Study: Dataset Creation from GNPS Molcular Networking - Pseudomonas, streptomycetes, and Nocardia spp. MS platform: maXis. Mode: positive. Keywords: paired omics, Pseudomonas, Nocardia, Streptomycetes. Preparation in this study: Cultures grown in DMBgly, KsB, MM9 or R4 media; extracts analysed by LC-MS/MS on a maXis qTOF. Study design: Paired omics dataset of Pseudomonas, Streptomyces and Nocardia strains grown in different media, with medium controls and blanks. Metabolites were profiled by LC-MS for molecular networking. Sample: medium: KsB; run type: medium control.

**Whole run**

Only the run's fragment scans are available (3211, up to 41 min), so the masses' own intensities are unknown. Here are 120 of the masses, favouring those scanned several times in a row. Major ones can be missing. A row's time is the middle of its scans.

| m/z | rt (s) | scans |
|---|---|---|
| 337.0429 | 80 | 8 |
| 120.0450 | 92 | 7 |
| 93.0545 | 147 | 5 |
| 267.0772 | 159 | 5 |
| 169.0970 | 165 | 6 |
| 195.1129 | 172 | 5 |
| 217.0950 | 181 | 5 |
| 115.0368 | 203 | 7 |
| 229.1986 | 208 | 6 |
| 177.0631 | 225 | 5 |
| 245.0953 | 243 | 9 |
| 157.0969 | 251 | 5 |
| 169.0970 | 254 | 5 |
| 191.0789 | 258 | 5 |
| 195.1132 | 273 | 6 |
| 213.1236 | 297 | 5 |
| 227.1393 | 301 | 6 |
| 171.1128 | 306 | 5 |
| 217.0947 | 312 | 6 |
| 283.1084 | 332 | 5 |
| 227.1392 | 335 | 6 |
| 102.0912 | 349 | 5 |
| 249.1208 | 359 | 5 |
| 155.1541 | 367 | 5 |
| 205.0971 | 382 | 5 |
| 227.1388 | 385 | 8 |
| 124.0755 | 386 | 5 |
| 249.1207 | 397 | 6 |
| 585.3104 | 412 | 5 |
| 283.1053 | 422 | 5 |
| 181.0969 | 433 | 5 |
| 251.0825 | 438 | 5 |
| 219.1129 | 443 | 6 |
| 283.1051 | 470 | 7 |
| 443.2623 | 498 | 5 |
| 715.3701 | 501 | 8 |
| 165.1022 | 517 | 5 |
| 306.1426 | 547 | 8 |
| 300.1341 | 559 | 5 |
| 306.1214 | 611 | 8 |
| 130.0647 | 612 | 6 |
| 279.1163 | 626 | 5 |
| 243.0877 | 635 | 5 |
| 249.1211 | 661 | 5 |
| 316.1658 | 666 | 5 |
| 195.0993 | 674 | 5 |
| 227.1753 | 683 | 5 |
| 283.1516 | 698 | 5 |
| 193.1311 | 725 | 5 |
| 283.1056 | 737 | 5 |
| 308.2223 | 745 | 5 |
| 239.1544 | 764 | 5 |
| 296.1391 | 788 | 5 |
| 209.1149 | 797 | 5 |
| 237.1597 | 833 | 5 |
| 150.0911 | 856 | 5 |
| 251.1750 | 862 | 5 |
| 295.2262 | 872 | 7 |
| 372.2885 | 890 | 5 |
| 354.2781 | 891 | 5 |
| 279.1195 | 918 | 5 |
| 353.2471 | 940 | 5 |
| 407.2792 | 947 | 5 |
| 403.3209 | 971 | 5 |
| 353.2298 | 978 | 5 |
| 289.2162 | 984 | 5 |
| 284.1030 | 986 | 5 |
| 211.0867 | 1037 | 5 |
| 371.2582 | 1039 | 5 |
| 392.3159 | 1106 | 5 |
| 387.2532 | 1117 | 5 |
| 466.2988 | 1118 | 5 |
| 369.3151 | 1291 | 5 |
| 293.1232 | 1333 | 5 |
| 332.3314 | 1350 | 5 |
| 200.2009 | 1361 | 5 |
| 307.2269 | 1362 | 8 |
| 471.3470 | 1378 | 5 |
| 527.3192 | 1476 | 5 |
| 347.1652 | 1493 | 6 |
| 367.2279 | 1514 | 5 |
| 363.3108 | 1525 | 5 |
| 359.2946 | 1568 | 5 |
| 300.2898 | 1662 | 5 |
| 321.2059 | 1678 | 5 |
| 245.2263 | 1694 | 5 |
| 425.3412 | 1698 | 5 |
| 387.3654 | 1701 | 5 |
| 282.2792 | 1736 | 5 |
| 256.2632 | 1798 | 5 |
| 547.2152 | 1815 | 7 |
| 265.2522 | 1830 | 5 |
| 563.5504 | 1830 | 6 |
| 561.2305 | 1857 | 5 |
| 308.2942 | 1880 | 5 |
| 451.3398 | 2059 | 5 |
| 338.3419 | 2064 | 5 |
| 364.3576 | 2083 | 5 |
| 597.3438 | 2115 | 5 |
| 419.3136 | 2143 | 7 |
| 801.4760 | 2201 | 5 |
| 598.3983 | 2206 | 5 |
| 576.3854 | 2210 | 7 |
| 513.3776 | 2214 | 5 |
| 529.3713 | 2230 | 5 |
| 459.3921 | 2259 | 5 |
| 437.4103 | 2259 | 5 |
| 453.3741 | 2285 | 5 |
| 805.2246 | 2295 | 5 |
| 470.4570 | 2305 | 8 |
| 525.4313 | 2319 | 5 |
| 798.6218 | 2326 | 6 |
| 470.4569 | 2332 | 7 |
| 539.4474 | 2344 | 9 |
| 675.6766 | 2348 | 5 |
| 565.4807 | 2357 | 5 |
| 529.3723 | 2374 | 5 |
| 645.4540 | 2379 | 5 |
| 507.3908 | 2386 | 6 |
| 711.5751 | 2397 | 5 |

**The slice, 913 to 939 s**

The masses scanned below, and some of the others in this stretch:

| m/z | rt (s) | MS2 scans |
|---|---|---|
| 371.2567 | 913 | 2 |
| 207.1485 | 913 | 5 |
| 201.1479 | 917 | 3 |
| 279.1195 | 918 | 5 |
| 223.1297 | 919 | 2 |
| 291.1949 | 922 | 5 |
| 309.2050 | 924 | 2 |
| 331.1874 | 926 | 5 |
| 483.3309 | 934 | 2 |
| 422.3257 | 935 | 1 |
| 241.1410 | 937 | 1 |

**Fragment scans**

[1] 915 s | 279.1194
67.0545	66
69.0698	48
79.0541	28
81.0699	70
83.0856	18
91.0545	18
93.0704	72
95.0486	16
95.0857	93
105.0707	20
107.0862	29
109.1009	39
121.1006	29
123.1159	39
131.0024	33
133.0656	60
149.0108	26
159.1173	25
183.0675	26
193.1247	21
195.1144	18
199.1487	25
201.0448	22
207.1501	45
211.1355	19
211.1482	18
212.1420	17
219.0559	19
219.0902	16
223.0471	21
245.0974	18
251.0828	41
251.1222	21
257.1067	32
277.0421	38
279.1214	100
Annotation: Low-mass fragments fit 109.1009 C8H13+, 107.0862 C8H11+, 105.0707 C8H9+, 95.0857 C7H11+, 93.0704 C7H9+, 91.0545 C7H7+, 83.0856 C6H11+, 81.0699 C6H9+, 79.0541 C6H7+, 69.0698 C5H9+, 67.0545 C5H7+. Commonly read as 91.0545 (benzyl or tropylium), though other structures fit. No confident formula. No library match.

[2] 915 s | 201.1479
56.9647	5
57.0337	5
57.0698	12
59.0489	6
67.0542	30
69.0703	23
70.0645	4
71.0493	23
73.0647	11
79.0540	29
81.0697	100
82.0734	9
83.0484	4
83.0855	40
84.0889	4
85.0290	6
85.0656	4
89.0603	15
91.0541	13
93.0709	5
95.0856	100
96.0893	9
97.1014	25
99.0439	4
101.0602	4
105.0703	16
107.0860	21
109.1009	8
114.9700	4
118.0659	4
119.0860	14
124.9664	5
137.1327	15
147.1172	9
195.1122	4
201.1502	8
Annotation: Ion C11H21O3+, likely [M+H]+ of C11H20O3; structure open.
Assigned peaks: 57.0337: C3H5O+; 57.0698: C4H9+; 59.0489: C3H7O+; 67.0542: C5H7+; 69.0703: C5H9+; 71.0493: C4H7O+; 73.0647: C4H9O+; 79.0540: C6H7+; 81.0697: C6H9+; 83.0484: C5H7O+; 83.0855: C6H11+; 85.0290: C4H5O2+; 85.0656: C5H9O+; 91.0541: C7H7+; 93.0709: C7H9+; 95.0856: C7H11+; 97.1014: C7H13+; 101.0602: C5H9O2+; 105.0703: C8H9+; 107.0860: C8H11+; 109.1009: C8H13+ (C3H8O3 lost); 119.0860: C9H11+; 137.1327: C10H17+ (CH2O2 + H2O lost); 147.1172: C11H15+ (3 H2O lost); 201.1502: C11H21O3+ (precursor)

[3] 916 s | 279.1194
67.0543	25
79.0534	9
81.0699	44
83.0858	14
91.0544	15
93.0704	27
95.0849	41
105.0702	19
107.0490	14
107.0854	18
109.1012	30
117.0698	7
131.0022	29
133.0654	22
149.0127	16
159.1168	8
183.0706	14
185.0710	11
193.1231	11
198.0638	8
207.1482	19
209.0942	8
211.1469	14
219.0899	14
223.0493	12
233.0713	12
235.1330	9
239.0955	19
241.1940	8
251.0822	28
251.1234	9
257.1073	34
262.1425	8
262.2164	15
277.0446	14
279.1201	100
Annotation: Low-mass fragments fit 117.0698 C9H9+, 109.1012 C8H13+, 107.0854 C8H11+, 105.0702 C8H9+, 93.0704 C7H9+, 91.0544 C7H7+, 83.0858 C6H11+, 81.0699 C6H9+, 67.0543 C5H7+. Commonly read as 91.0544 (benzyl or tropylium), though other structures fit. No confident formula. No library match.

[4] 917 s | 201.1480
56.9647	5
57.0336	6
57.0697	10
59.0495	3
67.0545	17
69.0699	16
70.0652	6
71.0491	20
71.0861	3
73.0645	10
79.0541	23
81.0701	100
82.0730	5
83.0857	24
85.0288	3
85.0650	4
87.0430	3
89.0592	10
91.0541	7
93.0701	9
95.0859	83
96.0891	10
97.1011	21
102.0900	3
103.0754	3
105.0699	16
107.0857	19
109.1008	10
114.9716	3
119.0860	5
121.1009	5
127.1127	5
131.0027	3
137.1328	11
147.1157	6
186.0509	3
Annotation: Level 3: related to the [M+H-H2O]+ ion of Brassylic acid, O=C(O)CCCCCCCCCCCC(=O)O, with -C2H2 (-26.0157 Da). 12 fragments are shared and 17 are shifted. Ion formula C11H21O3+. The formula is firmer than the structure.
Assigned peaks: 57.0336: C3H5O+; 57.0697: C4H9+; 59.0495: C3H7O+; 67.0545: C5H7+; 69.0699: C5H9+; 71.0491: C4H7O+; 71.0861: C5H11+; 73.0645: C4H9O+; 79.0541: C6H7+; 81.0701: C6H9+; 83.0857: C6H11+; 85.0650: C5H9O+; 91.0541: C7H7+; 93.0701: C7H9+; 95.0859: C7H11+; 97.1011: C7H13+; 103.0754: C5H11O2+ (C6H10O lost); 105.0699: C8H9+; 107.0857: C8H11+; 109.1008: C8H13+ (C3H8O3 lost); 119.0860: C9H11+; 121.1009: C9H13+; 137.1328: C10H17+ (CH2O2 + H2O lost)

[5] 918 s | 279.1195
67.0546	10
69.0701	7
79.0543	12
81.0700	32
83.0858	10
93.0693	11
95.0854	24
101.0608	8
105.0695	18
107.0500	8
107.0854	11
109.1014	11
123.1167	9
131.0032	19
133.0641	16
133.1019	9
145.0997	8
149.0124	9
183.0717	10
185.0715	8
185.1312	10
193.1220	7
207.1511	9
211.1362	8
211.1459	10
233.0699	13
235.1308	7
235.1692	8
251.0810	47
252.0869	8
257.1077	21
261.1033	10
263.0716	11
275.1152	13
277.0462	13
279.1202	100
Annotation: Neutral losses: CO2 to 235.1308. Low-mass fragments fit 133.1019 C10H13+, 123.1167 C9H15+, 109.1014 C8H13+, 107.0854 C8H11+, 107.0500 C7H7O+, 105.0695 C8H9+, 95.0854 C7H11+, 93.0693 C7H9+, 83.0858 C6H11+, 81.0700 C6H9+, 79.0543 C6H7+, 69.0701 C5H9+, 67.0546 C5H7+. No confident formula. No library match.

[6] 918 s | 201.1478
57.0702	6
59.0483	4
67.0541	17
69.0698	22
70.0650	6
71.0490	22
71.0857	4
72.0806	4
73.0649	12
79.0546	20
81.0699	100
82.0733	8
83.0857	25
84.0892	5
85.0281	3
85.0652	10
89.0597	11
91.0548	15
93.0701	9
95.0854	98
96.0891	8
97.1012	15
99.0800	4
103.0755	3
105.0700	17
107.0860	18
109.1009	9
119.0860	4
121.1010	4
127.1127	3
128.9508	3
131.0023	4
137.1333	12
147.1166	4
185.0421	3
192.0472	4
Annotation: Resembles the [M+H-H2O]+ spectrum of Brassylic acid (O=C(O)CCCCCCCCCCCC(=O)O, m/z 227.1642); the precursor differs by -C2H2. 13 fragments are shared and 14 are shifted. That gives C11H21O3+. The scaffold is a hypothesis.
Assigned peaks: 57.0702: C4H9+; 59.0483: C3H7O+; 67.0541: C5H7+; 69.0698: C5H9+; 71.0490: C4H7O+; 71.0857: C5H11+; 73.0649: C4H9O+; 79.0546: C6H7+; 81.0699: C6H9+; 83.0857: C6H11+; 85.0652: C5H9O+; 91.0548: C7H7+; 93.0701: C7H9+; 95.0854: C7H11+; 97.1012: C7H13+; 99.0800: C6H11O+; 103.0755: C5H11O2+ (C6H10O lost); 105.0700: C8H9+; 107.0860: C8H11+; 109.1009: C8H13+ (C3H8O3 lost); 119.0860: C9H11+; 121.1010: C9H13+; 137.1333: C10H17+ (CH2O2 + H2O lost); 147.1166: C11H15+ (3 H2O lost)

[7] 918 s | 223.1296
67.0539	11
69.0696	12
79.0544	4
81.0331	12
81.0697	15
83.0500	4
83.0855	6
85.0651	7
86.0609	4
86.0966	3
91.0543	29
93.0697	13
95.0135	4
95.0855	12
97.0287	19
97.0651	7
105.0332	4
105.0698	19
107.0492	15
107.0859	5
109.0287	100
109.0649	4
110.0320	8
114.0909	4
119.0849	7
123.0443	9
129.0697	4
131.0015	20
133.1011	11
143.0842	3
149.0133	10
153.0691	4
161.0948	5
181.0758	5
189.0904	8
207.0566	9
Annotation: Comes out with scan 2, and together they fit one molecule, C11H20O3, as [M+H]+ there and [M+Na]+ here. The ion is then C11H20NaO3+.
Assigned peaks: 67.0539: C5H7+; 69.0696: C5H9+; 81.0331: C5H5O+; 81.0697: C6H9+; 83.0500: C5H7O+; 83.0855: C6H11+; 85.0651: C5H9O+; 91.0543: C7H7+; 93.0697: C7H9+; 95.0855: C7H11+; 97.0287: C5H5O2+; 97.0651: C6H9O+; 105.0698: C8H9+; 107.0492: C7H7O+; 107.0859: C8H11+; 119.0849: C9H11+; 133.1011: C10H13+; 161.0948: C9H14NaO+ (C2H6O2 lost)

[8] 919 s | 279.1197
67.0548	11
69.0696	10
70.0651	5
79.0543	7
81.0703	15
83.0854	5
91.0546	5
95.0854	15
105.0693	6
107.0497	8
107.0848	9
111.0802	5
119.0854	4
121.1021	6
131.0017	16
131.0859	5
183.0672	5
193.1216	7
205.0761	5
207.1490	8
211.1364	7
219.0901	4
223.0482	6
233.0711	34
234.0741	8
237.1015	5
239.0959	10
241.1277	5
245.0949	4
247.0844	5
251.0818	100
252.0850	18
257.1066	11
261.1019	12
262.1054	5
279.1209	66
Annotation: Low-mass fragments fit 121.1021 C9H13+, 107.0497 C7H7O+, 95.0854 C7H11+, 91.0546 C7H7+, 81.0703 C6H9+, 79.0543 C6H7+, 70.0651 C4H8N+, 69.0696 C5H9+, 67.0548 C5H7+. No confident formula. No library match.

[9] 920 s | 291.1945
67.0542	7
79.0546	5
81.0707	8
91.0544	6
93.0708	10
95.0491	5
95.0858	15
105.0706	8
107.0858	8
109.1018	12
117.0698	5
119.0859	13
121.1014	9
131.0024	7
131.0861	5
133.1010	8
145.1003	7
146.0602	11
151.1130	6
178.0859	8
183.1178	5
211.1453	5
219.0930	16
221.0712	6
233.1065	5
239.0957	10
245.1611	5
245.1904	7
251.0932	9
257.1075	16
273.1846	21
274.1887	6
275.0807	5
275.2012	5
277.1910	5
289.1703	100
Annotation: The ion is C18H27O3+. Much of the strong signal is not assigned to this ion.

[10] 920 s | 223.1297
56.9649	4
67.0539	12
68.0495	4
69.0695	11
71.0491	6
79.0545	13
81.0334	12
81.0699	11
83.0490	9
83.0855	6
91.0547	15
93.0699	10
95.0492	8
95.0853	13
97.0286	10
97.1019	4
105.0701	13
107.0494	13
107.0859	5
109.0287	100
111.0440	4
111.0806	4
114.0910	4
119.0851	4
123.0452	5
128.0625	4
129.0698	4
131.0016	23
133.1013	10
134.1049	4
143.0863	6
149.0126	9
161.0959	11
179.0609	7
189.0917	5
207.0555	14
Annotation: Comes out with scan 2, and the two masses fit one molecule, C11H20O3, as [M+H]+ there and [M+Na]+ here. The ion is then C11H20NaO3+.

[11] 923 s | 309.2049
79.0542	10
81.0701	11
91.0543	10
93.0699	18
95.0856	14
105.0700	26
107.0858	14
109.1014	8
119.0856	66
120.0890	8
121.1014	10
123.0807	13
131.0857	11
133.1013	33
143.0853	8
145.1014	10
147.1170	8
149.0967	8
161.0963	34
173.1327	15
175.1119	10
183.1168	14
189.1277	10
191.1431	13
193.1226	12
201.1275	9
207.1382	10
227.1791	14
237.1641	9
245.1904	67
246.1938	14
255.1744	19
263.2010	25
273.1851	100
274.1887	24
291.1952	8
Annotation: The ion is C18H29O4+.
Assigned peaks: 79.0542: C6H7+; 81.0701: C6H9+; 91.0543: C7H7+; 93.0699: C7H9+; 95.0856: C7H11+; 105.0700: C8H9+; 107.0858: C8H11+; 109.1014: C8H13+; 119.0856: C9H11+; 121.1014: C9H13+; 123.0807: C8H11O+; 131.0857: C10H11+; 133.1013: C10H13+; 143.0853: C11H11+; 145.1014: C11H13+; 147.1170: C11H15+; 149.0967: C10H13O+; 161.0963: C11H13O+; 173.1327: C13H17+; 175.1119: C12H15O+; 189.1277: C13H17O+; 191.1431: C13H19O+; 193.1226: C12H17O2+; 207.1382: C13H19O2+; 227.1791: C17H23+; 237.1641: C18H21+; 245.1904: C17H25O+ (CH2O2 + H2O lost); 255.1744: C18H23O+ (3 H2O lost); 263.2010: C17H27O2+ (CH2O2 lost); 273.1851: C18H25O2+ (2 H2O lost); 291.1952: C18H27O3+ (H2O lost)

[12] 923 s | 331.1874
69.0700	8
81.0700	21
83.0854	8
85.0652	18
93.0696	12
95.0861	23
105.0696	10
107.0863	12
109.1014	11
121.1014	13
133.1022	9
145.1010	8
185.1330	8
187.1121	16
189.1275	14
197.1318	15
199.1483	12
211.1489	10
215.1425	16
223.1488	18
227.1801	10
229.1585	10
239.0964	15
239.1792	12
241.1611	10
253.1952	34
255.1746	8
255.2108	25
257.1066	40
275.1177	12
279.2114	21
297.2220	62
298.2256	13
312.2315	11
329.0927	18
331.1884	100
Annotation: The ion is C18H28NaO4+. Another ion of the same compound would help confirm this.
Assigned peaks: 69.0700: C5H9+; 81.0700: C6H9+; 83.0854: C6H11+; 85.0652: C5H9O+; 93.0696: C7H9+; 95.0861: C7H11+; 105.0696: C8H9+; 107.0863: C8H11+; 109.1014: C8H13+; 121.1014: C9H13+; 133.1022: C10H13+; 145.1010: C11H13+; 185.1330: C14H17+; 187.1121: C13H15O+; 189.1275: C13H17O+; 199.1483: C15H19+; 211.1489: C16H19+; 215.1425: C15H19O+; 223.1488: C17H19+; 227.1801: C17H23+; 229.1585: C16H21O+; 239.1792: C18H23+; 255.1746: C18H23O+; 331.1884: C18H28NaO4+ (precursor)

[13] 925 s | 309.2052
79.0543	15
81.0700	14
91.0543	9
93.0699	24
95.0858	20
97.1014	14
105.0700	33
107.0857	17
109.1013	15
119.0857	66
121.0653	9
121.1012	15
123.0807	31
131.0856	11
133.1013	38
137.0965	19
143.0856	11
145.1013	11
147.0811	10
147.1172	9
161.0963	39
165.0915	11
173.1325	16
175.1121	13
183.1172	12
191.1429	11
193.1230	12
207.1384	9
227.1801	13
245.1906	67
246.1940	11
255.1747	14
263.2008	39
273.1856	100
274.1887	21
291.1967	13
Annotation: The ion is C18H29O4+.
Assigned peaks: 79.0543: C6H7+; 81.0700: C6H9+; 91.0543: C7H7+; 93.0699: C7H9+; 95.0858: C7H11+; 97.1014: C7H13+; 105.0700: C8H9+; 107.0857: C8H11+; 109.1013: C8H13+; 119.0857: C9H11+; 121.0653: C8H9O+; 121.1012: C9H13+; 123.0807: C8H11O+; 131.0856: C10H11+; 133.1013: C10H13+; 137.0965: C9H13O+; 143.0856: C11H11+; 145.1013: C11H13+; 147.0811: C10H11O+; 147.1172: C11H15+; 161.0963: C11H13O+; 165.0915: C10H13O2+; 173.1325: C13H17+; 175.1121: C12H15O+; 191.1429: C13H19O+; 193.1230: C12H17O2+; 207.1384: C13H19O2+; 227.1801: C17H23+; 245.1906: C17H25O+ (CH2O2 + H2O lost); 255.1747: C18H23O+ (3 H2O lost); 263.2008: C17H27O2+ (CH2O2 lost); 273.1856: C18H25O2+ (2 H2O lost); 291.1967: C18H27O3+ (H2O lost)

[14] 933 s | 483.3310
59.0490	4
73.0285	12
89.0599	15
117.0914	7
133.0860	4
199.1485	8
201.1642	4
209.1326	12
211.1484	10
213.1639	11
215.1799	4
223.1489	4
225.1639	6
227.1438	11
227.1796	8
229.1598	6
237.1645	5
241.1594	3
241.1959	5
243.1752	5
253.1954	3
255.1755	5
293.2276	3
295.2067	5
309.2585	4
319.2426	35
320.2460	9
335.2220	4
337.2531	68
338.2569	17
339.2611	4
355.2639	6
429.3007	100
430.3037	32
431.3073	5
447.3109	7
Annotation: Ion C27H47O7+, likely [M+H]+ of C27H46O7; structure open.
Assigned peaks: 59.0490: C3H7O+; 73.0285: C3H5O2+; 117.0914: C6H13O2+; 199.1485: C15H19+; 201.1642: C15H21+; 209.1326: C16H17+; 211.1484: C16H19+; 213.1639: C16H21+; 225.1639: C17H21+; 227.1438: C16H19O+; 227.1796: C17H23+; 229.1598: C16H21O+; 237.1645: C18H21+; 241.1959: C18H25+; 243.1752: C17H23O+; 255.1755: C18H23O+; 319.2426: C24H31+; 335.2220: C20H31O4+; 337.2531: C24H33O+; 355.2639: C24H35O2+; 429.3007: C27H41O4+ (3 H2O lost); 447.3109: C27H43O5+ (2 H2O lost)
Candidates for C27H46O7 [M+H]+, with the chance of each: CC(CCC(=O)OCC(O)CO)C1CCC2C3C(O)CC4CC(O)CCC4(C)C3CC(O)C12C (in silico), p=15%; CC(CCC(=O)OC(CO)CO)C1CCC2C3C(O)CC4CC(O)CCC4(C)C3CC(O)C12C (in silico), p=5%; something else, p=80%

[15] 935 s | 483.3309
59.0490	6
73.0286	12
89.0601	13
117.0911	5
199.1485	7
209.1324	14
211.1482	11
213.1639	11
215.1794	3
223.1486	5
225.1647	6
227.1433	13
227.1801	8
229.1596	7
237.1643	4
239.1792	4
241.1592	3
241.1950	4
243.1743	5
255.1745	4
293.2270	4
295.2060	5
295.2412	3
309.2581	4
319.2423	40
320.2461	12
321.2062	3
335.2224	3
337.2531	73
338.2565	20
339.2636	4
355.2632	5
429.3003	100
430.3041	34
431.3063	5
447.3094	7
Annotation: Ion C27H47O7+, likely [M+H]+ of C27H46O7; structure open. Likely class: Steroids and steroid derivatives.
Assigned peaks: 59.0490: C3H7O+; 73.0286: C3H5O2+; 117.0911: C6H13O2+; 199.1485: C15H19+; 209.1324: C16H17+; 211.1482: C16H19+; 213.1639: C16H21+; 223.1486: C17H19+; 225.1647: C17H21+; 227.1433: C16H19O+; 227.1801: C17H23+; 229.1596: C16H21O+; 241.1950: C18H25+; 243.1743: C17H23O+; 255.1745: C18H23O+; 319.2423: C24H31+; 337.2531: C24H33O+; 355.2632: C24H35O2+; 429.3003: C27H41O4+ (3 H2O lost); 447.3094: C27H43O5+ (2 H2O lost)
Candidates for C27H46O7 [M+H]+, with the chance of each: CC(CCC(=O)OCC(O)CO)C1CCC2C3C(O)CC4CC(O)CCC4(C)C3CC(O)C12C (in silico), p=15%; CC(CCC(=O)OC(CO)CO)C1CCC2C3C(O)CC4CC(O)CCC4(C)C3CC(O)C12C (in silico), p=5%; something else, p=80%

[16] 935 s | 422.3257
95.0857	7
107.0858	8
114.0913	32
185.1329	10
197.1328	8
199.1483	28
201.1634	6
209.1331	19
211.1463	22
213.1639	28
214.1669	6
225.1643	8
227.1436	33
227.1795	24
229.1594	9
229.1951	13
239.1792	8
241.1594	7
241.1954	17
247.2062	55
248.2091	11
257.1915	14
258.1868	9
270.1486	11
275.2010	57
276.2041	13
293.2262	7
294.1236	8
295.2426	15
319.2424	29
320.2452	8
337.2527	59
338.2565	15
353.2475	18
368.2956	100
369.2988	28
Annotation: The ion is C25H44NO4+. Likely class: Steroids and steroid derivatives.
Assigned peaks: 95.0857: C7H11+; 107.0858: C8H11+; 114.0913: C6H12NO+; 185.1329: C14H17+; 197.1328: C15H17+; 199.1483: C15H19+; 201.1634: C15H21+; 209.1331: C16H17+; 213.1639: C16H21+; 225.1643: C17H21+; 227.1436: C16H19O+; 227.1795: C17H23+; 229.1594: C16H21O+; 229.1951: C17H25+; 247.2062: C17H27O+; 275.2010: C18H27O2+; 293.2262: C22H29+; 295.2426: C22H31+; 319.2424: C24H31+; 337.2527: C24H33O+; 368.2956: C25H38NO+ (3 H2O lost)

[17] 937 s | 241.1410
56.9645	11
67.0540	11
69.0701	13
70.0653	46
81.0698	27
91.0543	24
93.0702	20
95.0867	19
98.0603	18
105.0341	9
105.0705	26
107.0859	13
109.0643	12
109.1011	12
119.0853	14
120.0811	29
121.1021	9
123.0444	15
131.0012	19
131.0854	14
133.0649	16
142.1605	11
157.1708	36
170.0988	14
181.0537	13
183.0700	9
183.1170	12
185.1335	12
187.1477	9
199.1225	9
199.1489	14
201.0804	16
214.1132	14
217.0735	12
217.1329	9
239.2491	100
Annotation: Low-mass fragments fit 120.0811 C8H10N+, 70.0653 C4H8N+, 69.0701 C5H9+. Commonly read as 120.0811 (phenylalanine immonium), 70.0653 (proline immonium), though other structures fit. No confident formula. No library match.

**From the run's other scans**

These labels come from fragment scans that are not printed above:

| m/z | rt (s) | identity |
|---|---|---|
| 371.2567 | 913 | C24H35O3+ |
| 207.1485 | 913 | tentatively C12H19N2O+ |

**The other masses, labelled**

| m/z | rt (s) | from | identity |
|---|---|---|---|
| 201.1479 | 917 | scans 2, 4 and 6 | probably C11H20O3 [M+H]+ |
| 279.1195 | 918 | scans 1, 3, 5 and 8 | unknown |
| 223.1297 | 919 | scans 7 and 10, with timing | probably [M+Na]+ of the molecule that gives 201.1479 (C11H20O3) |
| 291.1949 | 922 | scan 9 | probably C18H27O3+ (the spectrum may be mixed) |
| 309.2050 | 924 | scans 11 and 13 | C18H29O4+ |
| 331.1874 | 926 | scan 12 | probably C18H28NaO4+ |
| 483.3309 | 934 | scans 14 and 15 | probably C27H46O7 [M+H]+ |
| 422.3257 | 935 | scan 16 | C25H44NO4+ |
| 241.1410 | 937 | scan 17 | unknown |

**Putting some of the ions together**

- At 917 s, 2 masses probably come from one molecule, C11H20O3: 201.1479 [M+H]+ and 223.1297 [M+Na]+.